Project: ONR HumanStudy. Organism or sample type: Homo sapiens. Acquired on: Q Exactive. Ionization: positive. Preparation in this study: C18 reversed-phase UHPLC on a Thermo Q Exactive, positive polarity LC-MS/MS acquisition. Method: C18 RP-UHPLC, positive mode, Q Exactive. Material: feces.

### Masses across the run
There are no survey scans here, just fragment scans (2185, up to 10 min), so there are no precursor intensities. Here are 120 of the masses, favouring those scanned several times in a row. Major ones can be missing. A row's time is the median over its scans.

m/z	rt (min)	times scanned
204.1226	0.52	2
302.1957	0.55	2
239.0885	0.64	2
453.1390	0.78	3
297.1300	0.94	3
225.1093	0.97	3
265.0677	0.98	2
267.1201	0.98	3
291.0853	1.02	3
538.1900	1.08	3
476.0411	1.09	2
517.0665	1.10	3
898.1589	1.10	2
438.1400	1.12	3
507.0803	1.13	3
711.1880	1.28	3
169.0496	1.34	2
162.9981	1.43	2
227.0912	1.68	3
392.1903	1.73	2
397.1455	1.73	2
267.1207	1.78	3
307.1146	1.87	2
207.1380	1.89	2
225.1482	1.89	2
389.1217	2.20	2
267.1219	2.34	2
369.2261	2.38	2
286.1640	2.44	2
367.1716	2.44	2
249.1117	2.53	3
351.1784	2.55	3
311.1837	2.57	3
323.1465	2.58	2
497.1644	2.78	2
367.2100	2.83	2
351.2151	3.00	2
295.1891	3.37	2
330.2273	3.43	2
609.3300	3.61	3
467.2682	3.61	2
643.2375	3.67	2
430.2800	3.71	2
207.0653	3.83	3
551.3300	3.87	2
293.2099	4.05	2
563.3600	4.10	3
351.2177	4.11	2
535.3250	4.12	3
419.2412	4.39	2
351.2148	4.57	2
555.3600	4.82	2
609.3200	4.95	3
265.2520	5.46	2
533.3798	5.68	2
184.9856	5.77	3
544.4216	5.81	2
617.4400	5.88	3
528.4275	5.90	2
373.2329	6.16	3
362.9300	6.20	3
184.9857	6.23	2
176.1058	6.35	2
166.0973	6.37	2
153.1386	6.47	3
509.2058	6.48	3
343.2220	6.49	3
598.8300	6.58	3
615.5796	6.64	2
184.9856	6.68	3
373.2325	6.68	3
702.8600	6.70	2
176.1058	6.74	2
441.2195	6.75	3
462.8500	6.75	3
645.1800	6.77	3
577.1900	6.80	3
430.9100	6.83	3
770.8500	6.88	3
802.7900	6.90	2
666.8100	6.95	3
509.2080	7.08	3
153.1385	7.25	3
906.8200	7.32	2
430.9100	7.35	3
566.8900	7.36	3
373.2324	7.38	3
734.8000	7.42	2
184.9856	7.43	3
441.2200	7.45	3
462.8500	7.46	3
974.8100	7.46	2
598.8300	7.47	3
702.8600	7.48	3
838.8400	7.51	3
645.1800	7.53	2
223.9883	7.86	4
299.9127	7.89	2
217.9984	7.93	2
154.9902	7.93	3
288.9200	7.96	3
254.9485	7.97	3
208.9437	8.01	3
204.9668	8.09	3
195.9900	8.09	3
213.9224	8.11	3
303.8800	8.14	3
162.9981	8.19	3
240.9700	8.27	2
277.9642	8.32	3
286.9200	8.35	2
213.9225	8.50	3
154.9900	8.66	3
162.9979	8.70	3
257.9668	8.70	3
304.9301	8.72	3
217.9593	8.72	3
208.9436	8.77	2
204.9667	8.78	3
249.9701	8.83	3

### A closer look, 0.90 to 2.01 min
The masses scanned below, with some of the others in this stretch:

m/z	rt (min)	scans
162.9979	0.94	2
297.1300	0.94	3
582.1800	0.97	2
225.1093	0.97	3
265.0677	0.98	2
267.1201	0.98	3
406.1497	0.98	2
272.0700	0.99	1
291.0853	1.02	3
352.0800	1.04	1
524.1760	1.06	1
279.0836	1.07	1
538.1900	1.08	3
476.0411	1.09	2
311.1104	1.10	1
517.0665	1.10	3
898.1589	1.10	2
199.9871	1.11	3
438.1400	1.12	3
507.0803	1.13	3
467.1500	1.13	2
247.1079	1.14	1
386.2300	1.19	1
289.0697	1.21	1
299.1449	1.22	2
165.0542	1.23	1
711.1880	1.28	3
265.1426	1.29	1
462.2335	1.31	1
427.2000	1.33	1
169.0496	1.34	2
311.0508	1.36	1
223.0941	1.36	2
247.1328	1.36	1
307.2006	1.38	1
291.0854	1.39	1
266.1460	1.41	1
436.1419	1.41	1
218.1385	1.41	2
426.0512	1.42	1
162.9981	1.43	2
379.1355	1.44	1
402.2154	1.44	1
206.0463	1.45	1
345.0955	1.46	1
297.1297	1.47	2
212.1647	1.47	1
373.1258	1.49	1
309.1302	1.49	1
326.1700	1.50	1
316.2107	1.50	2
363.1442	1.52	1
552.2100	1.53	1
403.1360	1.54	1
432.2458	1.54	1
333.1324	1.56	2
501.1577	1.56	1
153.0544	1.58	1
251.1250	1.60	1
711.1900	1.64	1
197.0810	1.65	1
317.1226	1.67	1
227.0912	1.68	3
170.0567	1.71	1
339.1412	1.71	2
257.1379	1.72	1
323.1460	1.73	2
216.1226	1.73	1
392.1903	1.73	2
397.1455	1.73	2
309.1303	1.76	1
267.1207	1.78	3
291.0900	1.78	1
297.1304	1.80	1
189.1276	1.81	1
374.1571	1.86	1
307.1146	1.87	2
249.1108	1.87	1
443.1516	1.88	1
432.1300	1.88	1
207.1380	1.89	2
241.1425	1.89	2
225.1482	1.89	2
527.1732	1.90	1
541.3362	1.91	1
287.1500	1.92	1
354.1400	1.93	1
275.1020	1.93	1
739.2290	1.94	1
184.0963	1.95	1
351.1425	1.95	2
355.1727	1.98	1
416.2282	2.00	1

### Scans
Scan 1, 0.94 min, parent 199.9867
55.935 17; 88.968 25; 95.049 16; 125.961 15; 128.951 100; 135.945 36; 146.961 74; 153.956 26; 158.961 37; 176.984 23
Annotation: Reads as inorganic or metal-containing ion.

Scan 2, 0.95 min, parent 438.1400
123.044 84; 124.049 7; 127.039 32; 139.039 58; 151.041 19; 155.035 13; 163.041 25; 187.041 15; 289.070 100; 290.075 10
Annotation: Composition C20H24NO10+; not identified further.
Peaks:
- 289.070 C15H13O6+ (C5H11NO4 lost)
- 155.035 C7H7O4+
- 139.039 C7H7O3+
- 127.039 C6H7O3+
- 123.044 C7H7O2+

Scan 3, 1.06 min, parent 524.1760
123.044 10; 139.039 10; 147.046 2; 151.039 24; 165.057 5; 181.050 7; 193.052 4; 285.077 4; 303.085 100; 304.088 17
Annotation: Likely formula C24H26O12 ([M+NH4]+, ion C24H30NO12+).
Peaks:
- 303.085 C16H15O6+
- 181.050 C9H9O4+
- 151.039 C8H7O3+
- 139.039 C7H7O3+
- 123.044 C7H7O2+

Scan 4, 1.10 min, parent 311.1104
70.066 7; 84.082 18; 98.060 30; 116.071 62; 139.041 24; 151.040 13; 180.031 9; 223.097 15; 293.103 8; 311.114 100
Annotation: Low-mass fragments fit 116.071 C5H10NO2+, 84.082 C5H10N+, 70.066 C4H8N+. Often a marker: 84.082 (lysine or pipecolate immonium); isomers are possible. Candidate ion formulas, none certain: C9H20N4O6P+, score 0.13. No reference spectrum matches.

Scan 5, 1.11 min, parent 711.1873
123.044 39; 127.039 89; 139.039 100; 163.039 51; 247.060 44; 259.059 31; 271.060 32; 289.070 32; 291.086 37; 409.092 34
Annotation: Likely formula C35H34O16 ([M+H]+, ion C35H35O16+).
Chance of each structure for C35H34O16 [M+H]+:
- 0.16 Oc1cc(O)c2c(c1)OC(c1ccc(O)c(O)c1)C(OC1OCC(O)C(O)C1O)C2c1c(O)cc(O)c2c1OC(c1ccc(O)c(O)c1)C(O)C2 (in silico)
- 0.06 Oc1cc(O)c2c(c1)OC(c1ccc(O)c(O)c1)C(O)C2c1c(OC2OCC(O)C(O)C2O)cc(O)c2c1OC(c1ccc(O)c(O)c1)C(O)C2
- 0.78 other
Peaks:
- 409.092 C22H17O8+
- 291.086 C15H15O6+
- 289.070 C15H13O6+
- 271.060 C15H11O5+
- 259.059 C14H11O5+
- 247.060 C13H11O5+
- 163.039 C9H7O3+
- 139.039 C7H7O3+
- 127.039 C6H7O3+
- 123.044 C7H7O2+

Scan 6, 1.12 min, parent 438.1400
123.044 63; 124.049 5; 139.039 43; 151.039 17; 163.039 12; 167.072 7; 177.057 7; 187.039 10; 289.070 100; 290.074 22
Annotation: Likely formula C20H20O10 ([M+NH4]+, ion C20H24NO10+). Class: Flavonoids.
Peaks:
- 289.070 C15H13O6+ (C5H11NO4 lost)
- 187.039 C11H7O3+
- 163.039 C9H7O3+
- 151.039 C8H7O3+
- 139.039 C7H7O3+
- 123.044 C7H7O2+

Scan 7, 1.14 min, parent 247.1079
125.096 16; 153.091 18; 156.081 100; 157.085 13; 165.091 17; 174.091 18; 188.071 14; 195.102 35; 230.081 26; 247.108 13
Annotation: [M+H]+ of C13H14N2O3; best candidate, uncertain: O=C(O)C1Cc2c([nH]c3ccccc23)C(CO)N1.
Chance of each structure for C13H14N2O3 [M+H]+:
- 0.65 O=C(O)C1Cc2c([nH]c3ccccc23)C(CO)N1
- 0.05 3-amino-5-(hydroxymethyl)-4-(1H-indol-3-yl)oxolan-2-one, NC1C(=O)OC(CO)C1c1c[nH]c2ccccc12
- 0.04 N-Acetyltryptophan, CC(=O)NC(Cc1c[nH]c2ccccc12)C(=O)O
- 0.26 other
Peaks:
- 247.108 precursor
- 230.081 C13H12NO3+ (NH3 lost)
- 188.071 C11H10NO2+ (C2H5NO lost)
- 174.091 C11H12NO+ (C2H3NO2 lost)
- 165.091 C10H13O2+ (C3H2N2O lost)
- 156.081 C11H10N+ (C2H5NO3 lost)
- 153.091 C9H13O2+ (C4H2N2O lost)

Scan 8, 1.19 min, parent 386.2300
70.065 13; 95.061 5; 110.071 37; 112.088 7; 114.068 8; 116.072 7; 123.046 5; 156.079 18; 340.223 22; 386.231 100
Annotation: Losses from the precursor: CH2O2 to 340.223. Low-mass fragments fit 116.072 C5H10NO2+, 95.061 C5H7N2+, 70.065 C4H8N+. Often a marker: 70.065 (proline immonium); isomers are possible. Candidate ion formulas, none certain: C18H32N3O6+, score 0.13. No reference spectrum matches. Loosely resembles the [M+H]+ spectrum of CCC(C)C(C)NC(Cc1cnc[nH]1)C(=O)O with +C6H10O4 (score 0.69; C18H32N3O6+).

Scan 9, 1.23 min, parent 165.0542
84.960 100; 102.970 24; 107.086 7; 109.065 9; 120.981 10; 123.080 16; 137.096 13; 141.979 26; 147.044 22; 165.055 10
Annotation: Tentative composition C9H9O3+. Much of the strong signal is not assigned to this ion.

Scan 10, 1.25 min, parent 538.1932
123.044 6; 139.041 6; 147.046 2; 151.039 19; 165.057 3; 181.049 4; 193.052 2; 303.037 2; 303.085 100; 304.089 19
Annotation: Candidate ion formulas, none certain: C25H32NO12+, score 0.27; C26H36NO7S2+, score 0.23. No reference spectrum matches.

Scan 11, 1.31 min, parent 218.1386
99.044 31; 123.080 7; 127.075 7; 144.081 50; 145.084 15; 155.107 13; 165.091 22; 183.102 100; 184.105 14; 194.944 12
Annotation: Likely formula C10H16O4 ([M+NH4]+, ion C10H20NO4+).
Chance of each structure for C10H16O4 [M+NH4]+:
- 0.44 6,9-dioxo-decanoic acid, CC(=O)CCC(=O)CCCCC(=O)O
- 0.56 other
Peaks:
- 183.102 C10H15O3+ (H2O + NH3 lost)
- 165.091 C10H13O2+ (2 H2O + NH3 lost)
- 155.107 C9H15O2+ (CH5NO2 lost)
- 127.075 C7H11O2+ (C3H9NO2 lost)
- 99.044 C5H7O2+ (C5H13NO2 lost)

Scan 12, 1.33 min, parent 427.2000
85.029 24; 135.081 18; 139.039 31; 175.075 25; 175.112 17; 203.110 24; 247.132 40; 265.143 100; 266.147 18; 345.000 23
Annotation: Low-mass fragments fit 85.029 C4H5O2+. No formula scored well. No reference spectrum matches.

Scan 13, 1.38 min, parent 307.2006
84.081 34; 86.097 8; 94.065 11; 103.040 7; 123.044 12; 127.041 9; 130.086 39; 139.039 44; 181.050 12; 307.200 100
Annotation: Tentative composition C17H27N2O3+. This spectrum alone may not be enough to confirm it.
Peaks:
- 307.200 precursor
- 139.039 C7H7O3+ (C10H20N2 lost)
- 130.086 C6H12NO2+ (C11H15NO lost)
- 123.044 C7H7O2+ (C10H20N2O lost)
- 103.040 C4H7O3+
- 94.065 C6H8N+
- 86.097 C5H12N+
- 84.081 C5H10N+

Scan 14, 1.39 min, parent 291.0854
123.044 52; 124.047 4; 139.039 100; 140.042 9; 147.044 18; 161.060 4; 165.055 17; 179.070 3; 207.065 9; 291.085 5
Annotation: [M+H]+, C15H14O6, Oc1cc(O)c2c(c1)OC(c1ccc(O)c(O)c1)C(O)C2, epicatechin [level 2] Ambiguous: 3`,4,4`,5,7-Pentahydroxyflavan (Oc1cc(O)c2c(c1)OC(c1ccc(O)c(O)c1)CC2O) fits too. Compound class: Phenylpropanoids and polyketides / Flavonoids.
Peaks:
- 291.085 precursor
- 207.065 C11H11O4+ (C4H4O2 lost)
- 179.070 C10H11O3+ (C5H4O3 lost)
- 165.055 C9H9O3+ (C6H6O3 lost)
- 161.060 C10H9O2+ (C5H6O4 lost)
- 147.044 C9H7O2+ (C6H8O4 lost)
- 139.039 C7H7O3+ (C8H8O3 lost)
- 123.044 C7H7O2+ (C8H8O4 lost)

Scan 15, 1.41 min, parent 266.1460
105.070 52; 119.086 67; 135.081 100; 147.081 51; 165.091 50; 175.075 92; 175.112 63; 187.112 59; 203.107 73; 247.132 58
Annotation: Tentative composition C15H21O4+. What was isolated is the M+1 isotope of that ion.

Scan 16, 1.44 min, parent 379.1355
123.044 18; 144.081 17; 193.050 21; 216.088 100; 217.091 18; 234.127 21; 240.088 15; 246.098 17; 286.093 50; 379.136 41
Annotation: Tentative composition C15H19N6O6+. This spectrum alone may not be enough to confirm it.
Chance of each structure for C15H18N6O6 [M+H]+:
- 0.10 COC(=O)NC(C(=O)O)C(O)Cc1c(C)nc2n(C)c3nc[nH]c3c(=O)n12 (in silico)
- 0.90 other
Peaks:
- 379.136 precursor
- 286.093 C13H12N5O3+ (C2H7NO3 lost)
- 144.081 C10H10N+
- 123.044 C7H7O2+

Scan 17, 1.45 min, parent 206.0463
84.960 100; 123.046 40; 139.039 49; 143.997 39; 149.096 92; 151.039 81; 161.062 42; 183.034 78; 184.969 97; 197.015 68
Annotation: Probably not a sample metabolite as such: calcium adduct ion, CaC7H13NO2Na+.

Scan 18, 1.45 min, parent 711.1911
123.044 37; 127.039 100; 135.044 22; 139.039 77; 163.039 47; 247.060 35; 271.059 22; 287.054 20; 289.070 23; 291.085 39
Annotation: Likely formula C35H34O16 ([M+H]+, ion C35H35O16+). Class: Flavonoids.
Chance of each structure for C35H34O16 [M+H]+:
- 0.16 Oc1cc(O)c2c(c1)OC(c1ccc(O)c(O)c1)C(OC1OCC(O)C(O)C1O)C2c1c(O)cc(O)c2c1OC(c1ccc(O)c(O)c1)C(O)C2 (in silico)
- 0.06 Oc1cc(O)c2c(c1)OC(c1ccc(O)c(O)c1)C(O)C2c1c(OC2OCC(O)C(O)C2O)cc(O)c2c1OC(c1ccc(O)c(O)c1)C(O)C2
- 0.78 other
Peaks:
- 291.085 C15H15O6+
- 289.070 C15H13O6+
- 287.054 C15H11O6+
- 271.059 C15H11O5+
- 247.060 C13H11O5+
- 163.039 C9H7O3+
- 139.039 C7H7O3+
- 135.044 C8H7O2+
- 127.039 C6H7O3+
- 123.044 C7H7O2+

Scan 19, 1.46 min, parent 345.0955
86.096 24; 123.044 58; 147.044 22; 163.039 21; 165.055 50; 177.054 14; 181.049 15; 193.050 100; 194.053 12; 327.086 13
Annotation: Losses from the precursor: H2O to 327.086. Low-mass fragments fit 86.096 C5H12N+. Often a marker: 86.096 (leucine or isoleucine immonium); isomers are possible. Candidate ion formulas, none certain: C13H18ClN4O5+, score 0.11. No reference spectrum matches.

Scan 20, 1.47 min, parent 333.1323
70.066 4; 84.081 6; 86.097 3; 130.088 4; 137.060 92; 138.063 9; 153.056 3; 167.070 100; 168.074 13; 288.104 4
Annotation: Composition C18H21O6+; not identified further.
Peaks:
- 167.070 C9H11O3+ (C9H10O3 lost)
- 137.060 C8H9O2+ (C10H12O4 lost)

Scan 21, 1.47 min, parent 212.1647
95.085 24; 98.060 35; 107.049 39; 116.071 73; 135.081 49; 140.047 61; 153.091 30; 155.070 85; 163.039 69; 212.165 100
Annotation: Likely formula C12H21NO2 ([M+H]+, ion C12H22NO2+). This scan alone may not settle the call.
Peaks:
- 212.165 precursor
- 153.091 C9H13O2+ (C3H9N lost)
- 135.081 C9H11O+
- 116.071 C5H10NO2+ (C7H12 lost)
- 107.049 C7H7O+
- 98.060 C5H8NO+ (C7H14O lost)
- 95.085 C7H11+ (C5H11NO2 lost)

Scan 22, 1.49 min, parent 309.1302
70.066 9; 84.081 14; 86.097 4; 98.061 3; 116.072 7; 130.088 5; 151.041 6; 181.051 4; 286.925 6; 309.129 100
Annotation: Low-mass fragments fit 130.088 C6H12NO2+, 86.097 C5H12N+, 84.081 C5H10N+, 70.066 C4H8N+. Often a marker: 86.097 (leucine or isoleucine immonium), 84.081 (lysine or pipecolate immonium), 70.066 (proline immonium); isomers are possible. No formula scored well. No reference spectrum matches.

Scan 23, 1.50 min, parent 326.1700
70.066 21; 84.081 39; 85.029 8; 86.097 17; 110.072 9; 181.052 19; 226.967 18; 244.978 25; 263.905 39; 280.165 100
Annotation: Losses from the precursor: CH2O2 to 280.165. Low-mass fragments fit 86.097 C5H12N+, 85.029 C4H5O2+, 84.081 C5H10N+, 70.066 C4H8N+. Often a marker: 86.097 (leucine or isoleucine immonium), 84.081 (lysine or pipecolate immonium), 70.066 (proline immonium); isomers are possible. No formula scored well. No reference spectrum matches.

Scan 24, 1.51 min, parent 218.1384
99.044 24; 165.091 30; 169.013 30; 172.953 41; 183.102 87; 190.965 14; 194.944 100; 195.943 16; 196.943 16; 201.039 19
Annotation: Composition C10H20NO4+; not identified further. Much of the strong signal is not assigned to this ion.

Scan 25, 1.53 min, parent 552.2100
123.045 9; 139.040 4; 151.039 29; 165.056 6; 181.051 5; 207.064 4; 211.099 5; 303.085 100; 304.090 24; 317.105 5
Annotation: Tentative composition C26H34NO12+.
Peaks:
- 317.105 C10H21O11+
- 303.085 C16H15O6+
- 207.064 C11H11O4+
- 151.039 C8H7O3+
- 139.040 C7H7O3+
- 123.045 C7H7O2+

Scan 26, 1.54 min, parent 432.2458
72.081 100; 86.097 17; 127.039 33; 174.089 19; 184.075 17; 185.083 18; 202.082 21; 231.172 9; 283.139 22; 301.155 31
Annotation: Low-mass fragments fit 86.097 C5H12N+, 72.081 C4H10N+. No formula scored well. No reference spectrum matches.

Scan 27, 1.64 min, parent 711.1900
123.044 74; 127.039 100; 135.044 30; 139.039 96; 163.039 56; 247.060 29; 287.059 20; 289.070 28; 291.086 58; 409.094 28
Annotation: Likely formula C35H34O16 ([M+H]+, ion C35H35O16+). Class: Flavonoids.
Chance of each structure for C35H34O16 [M+H]+:
- 0.16 Oc1cc(O)c2c(c1)OC(c1ccc(O)c(O)c1)C(OC1OCC(O)C(O)C1O)C2c1c(O)cc(O)c2c1OC(c1ccc(O)c(O)c1)C(O)C2 (in silico)
- 0.06 Oc1cc(O)c2c(c1)OC(c1ccc(O)c(O)c1)C(O)C2c1c(OC2OCC(O)C(O)C2O)cc(O)c2c1OC(c1ccc(O)c(O)c1)C(O)C2
- 0.78 other
Peaks:
- 291.086 C15H15O6+
- 289.070 C15H13O6+
- 287.059 C8H15O11+
- 247.060 C13H11O5+
- 163.039 C9H7O3+
- 139.039 C7H7O3+
- 135.044 C8H7O2+
- 127.039 C6H7O3+
- 123.044 C7H7O2+

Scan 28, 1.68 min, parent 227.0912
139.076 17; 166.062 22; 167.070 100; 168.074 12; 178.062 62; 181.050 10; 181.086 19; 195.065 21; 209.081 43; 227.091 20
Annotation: Composition C11H15O5+; not identified further.
Peaks:
- 227.091 precursor
- 209.081 C11H13O4+ (H2O lost)
- 195.065 C10H11O4+ (CH4O lost)
- 181.086 C10H13O3+ (CH2O2 lost)
- 181.050 C9H9O4+ (C2H6O lost)
- 167.070 C9H11O3+ (C2H4O2 lost)
- 139.076 C8H11O2+ (C3H4O3 lost)

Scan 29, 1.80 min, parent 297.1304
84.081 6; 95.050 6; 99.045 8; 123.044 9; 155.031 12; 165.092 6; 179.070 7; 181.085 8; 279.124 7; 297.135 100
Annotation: Low-mass fragments fit 99.045 C5H7O2+, 95.050 C6H7O+, 84.081 C5H10N+. Often a marker: 84.081 (lysine or pipecolate immonium); isomers are possible. No formula scored well. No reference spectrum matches.

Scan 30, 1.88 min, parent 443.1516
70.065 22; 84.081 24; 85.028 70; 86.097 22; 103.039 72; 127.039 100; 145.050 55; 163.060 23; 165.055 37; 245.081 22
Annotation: Low-mass fragments fit 103.039 C4H7O3+, 86.097 C5H12N+, 85.028 C4H5O2+, 84.081 C5H10N+, 70.065 C4H8N+. Often a marker: 86.097 (leucine or isoleucine immonium), 84.081 (lysine or pipecolate immonium), 70.065 (proline immonium); isomers are possible. No formula scored well. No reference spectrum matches.

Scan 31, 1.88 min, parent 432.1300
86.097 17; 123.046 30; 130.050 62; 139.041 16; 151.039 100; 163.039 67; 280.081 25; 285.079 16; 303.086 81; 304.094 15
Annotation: Losses from the precursor: C5H7NO3 to 303.086. Low-mass fragments fit 130.050 C5H8NO3+, 86.097 C5H12N+. Often a marker: 86.097 (leucine or isoleucine immonium); isomers are possible. No formula scored well. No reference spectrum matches.

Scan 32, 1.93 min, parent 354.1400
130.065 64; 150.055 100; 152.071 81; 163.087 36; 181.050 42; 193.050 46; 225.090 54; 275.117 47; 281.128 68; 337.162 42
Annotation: Low-mass fragments fit 130.065 C9H8N+. Often a marker: 130.065 (indole methylene); isomers are possible. No formula scored well. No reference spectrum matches.

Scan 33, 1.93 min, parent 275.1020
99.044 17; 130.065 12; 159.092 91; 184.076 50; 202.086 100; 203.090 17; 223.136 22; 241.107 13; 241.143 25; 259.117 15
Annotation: Low-mass fragments fit 130.065 C9H8N+. Candidate ion formulas, none certain: C14H15N2O4+, score 0.23. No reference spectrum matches.

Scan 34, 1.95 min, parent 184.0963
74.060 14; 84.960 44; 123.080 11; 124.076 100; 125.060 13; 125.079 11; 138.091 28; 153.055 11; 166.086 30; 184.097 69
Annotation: Likely formula C9H13NO3 ([M+H]+, ion C9H14NO3+).
Chance of each structure for C9H13NO3 [M+H]+:
- 0.07 CC1(C)OC(=O)C2C(=O)NCCC21
- 0.04 O=C(O)CC12CCCN1C(=O)CC2 (in silico)
- 0.89 other
Peaks:
- 184.097 precursor
- 166.086 C9H12NO2+ (H2O lost)
- 153.055 C8H9O3+ (CH5N lost)
- 138.091 C8H12NO+ (CH2O2 lost)
- 125.060 C7H9O2+ (C2H5NO lost)
- 124.076 C7H10NO+ (C2H4O2 lost)
- 74.060 C3H8NO+ (C6H6O2 lost)

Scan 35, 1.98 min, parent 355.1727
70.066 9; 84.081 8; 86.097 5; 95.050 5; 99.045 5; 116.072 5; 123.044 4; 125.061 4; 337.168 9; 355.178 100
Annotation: Low-mass fragments fit 125.061 C7H9O2+, 116.072 C5H10NO2+, 99.045 C5H7O2+, 95.050 C6H7O+, 86.097 C5H12N+, 84.081 C5H10N+, 70.066 C4H8N+. Often a marker: 86.097 (leucine or isoleucine immonium), 84.081 (lysine or pipecolate immonium), 70.066 (proline immonium); isomers are possible. No formula scored well. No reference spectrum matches.

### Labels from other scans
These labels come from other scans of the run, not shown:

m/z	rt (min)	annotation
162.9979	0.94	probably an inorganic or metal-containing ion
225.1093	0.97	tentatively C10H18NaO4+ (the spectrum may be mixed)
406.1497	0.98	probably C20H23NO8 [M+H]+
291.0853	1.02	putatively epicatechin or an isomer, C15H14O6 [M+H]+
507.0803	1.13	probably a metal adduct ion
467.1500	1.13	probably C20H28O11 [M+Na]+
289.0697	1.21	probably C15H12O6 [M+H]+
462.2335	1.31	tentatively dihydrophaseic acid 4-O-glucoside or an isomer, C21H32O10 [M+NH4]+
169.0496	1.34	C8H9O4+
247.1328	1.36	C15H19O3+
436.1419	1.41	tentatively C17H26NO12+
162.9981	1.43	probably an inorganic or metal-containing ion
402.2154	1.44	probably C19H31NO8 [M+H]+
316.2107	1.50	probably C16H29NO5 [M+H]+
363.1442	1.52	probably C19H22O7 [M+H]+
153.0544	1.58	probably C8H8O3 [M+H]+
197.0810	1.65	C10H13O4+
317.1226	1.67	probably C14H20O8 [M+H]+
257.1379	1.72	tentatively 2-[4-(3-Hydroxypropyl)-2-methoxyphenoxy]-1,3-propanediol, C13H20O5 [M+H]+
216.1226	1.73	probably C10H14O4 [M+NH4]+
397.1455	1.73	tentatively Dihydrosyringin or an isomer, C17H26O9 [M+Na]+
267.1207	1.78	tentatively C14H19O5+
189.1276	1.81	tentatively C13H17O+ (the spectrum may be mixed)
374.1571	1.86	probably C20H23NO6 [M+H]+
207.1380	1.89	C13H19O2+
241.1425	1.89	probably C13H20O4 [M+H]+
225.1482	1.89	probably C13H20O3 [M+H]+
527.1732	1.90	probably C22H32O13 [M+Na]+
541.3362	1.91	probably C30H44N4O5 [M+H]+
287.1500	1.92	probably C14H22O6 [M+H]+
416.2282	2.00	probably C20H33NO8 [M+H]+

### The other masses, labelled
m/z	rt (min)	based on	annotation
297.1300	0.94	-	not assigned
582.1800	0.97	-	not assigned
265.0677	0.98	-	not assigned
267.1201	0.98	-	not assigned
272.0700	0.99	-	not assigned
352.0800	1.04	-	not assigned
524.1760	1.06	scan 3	probably C24H26O12 [M+NH4]+
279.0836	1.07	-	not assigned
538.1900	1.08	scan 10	not assigned
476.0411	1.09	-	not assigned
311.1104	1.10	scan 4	not assigned
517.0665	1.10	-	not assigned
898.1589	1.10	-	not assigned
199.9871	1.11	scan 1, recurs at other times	probably an inorganic or metal-containing ion (perhaps background, or a peak's tail)
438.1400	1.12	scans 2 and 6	probably C20H20O10 [M+NH4]+
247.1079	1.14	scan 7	tentatively O=C(O)C1Cc2c([nH]c3ccccc23)C(CO)N1, C13H14N2O3 [M+H]+
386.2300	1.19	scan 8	not assigned
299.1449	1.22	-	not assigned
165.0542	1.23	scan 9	tentatively C9H9O3+ (the spectrum may be mixed)
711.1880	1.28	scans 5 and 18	probably C35H34O16 [M+H]+
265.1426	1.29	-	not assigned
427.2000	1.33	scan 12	not assigned
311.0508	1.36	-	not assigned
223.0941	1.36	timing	probably [M+Na]+ of the molecule that gives 218.1385 (C10H16O4)
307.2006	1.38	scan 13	tentatively C17H27N2O3+
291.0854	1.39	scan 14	putatively epicatechin or an isomer, C15H14O6 [M+H]+
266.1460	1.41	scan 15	perhaps an isotope peak of C15H21O4+
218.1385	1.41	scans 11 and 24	probably C10H16O4 [M+NH4]+
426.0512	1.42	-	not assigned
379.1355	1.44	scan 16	tentatively C15H19N6O6+
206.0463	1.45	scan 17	probably a calcium adduct ion
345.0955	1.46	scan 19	not assigned
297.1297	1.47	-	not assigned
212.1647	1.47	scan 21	probably C12H21NO2 [M+H]+
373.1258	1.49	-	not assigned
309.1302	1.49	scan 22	not assigned
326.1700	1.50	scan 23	not assigned
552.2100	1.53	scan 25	tentatively C26H34NO12+
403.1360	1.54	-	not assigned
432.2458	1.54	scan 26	not assigned
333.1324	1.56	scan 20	C18H21O6+
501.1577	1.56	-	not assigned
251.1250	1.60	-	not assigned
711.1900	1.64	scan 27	probably C35H34O16 [M+H]+
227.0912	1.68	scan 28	C11H15O5+
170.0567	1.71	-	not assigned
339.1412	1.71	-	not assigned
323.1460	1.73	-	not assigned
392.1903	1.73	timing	probably [M+NH4]+ of the molecule that gives 397.1455 (tentatively Dihydrosyringin or an isomer)
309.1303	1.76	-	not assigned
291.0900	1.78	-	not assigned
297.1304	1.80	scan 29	not assigned
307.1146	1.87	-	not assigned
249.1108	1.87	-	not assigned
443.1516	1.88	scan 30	not assigned
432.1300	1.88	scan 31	not assigned
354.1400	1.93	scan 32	not assigned
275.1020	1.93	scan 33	not assigned
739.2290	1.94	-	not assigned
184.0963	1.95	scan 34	probably C9H13NO3 [M+H]+
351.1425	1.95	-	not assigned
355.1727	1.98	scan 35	not assigned

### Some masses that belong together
- At 1.41 min, 2 masses probably come from one molecule, C10H16O4: 218.1385 [M+NH4]+ and 223.0941 [M+Na]+.
- At 1.73 min, 2 masses probably come from one molecule, tentatively Dihydrosyringin or an isomer (C17H26O9): 397.1455 [M+Na]+ and 392.1903 [M+NH4]+.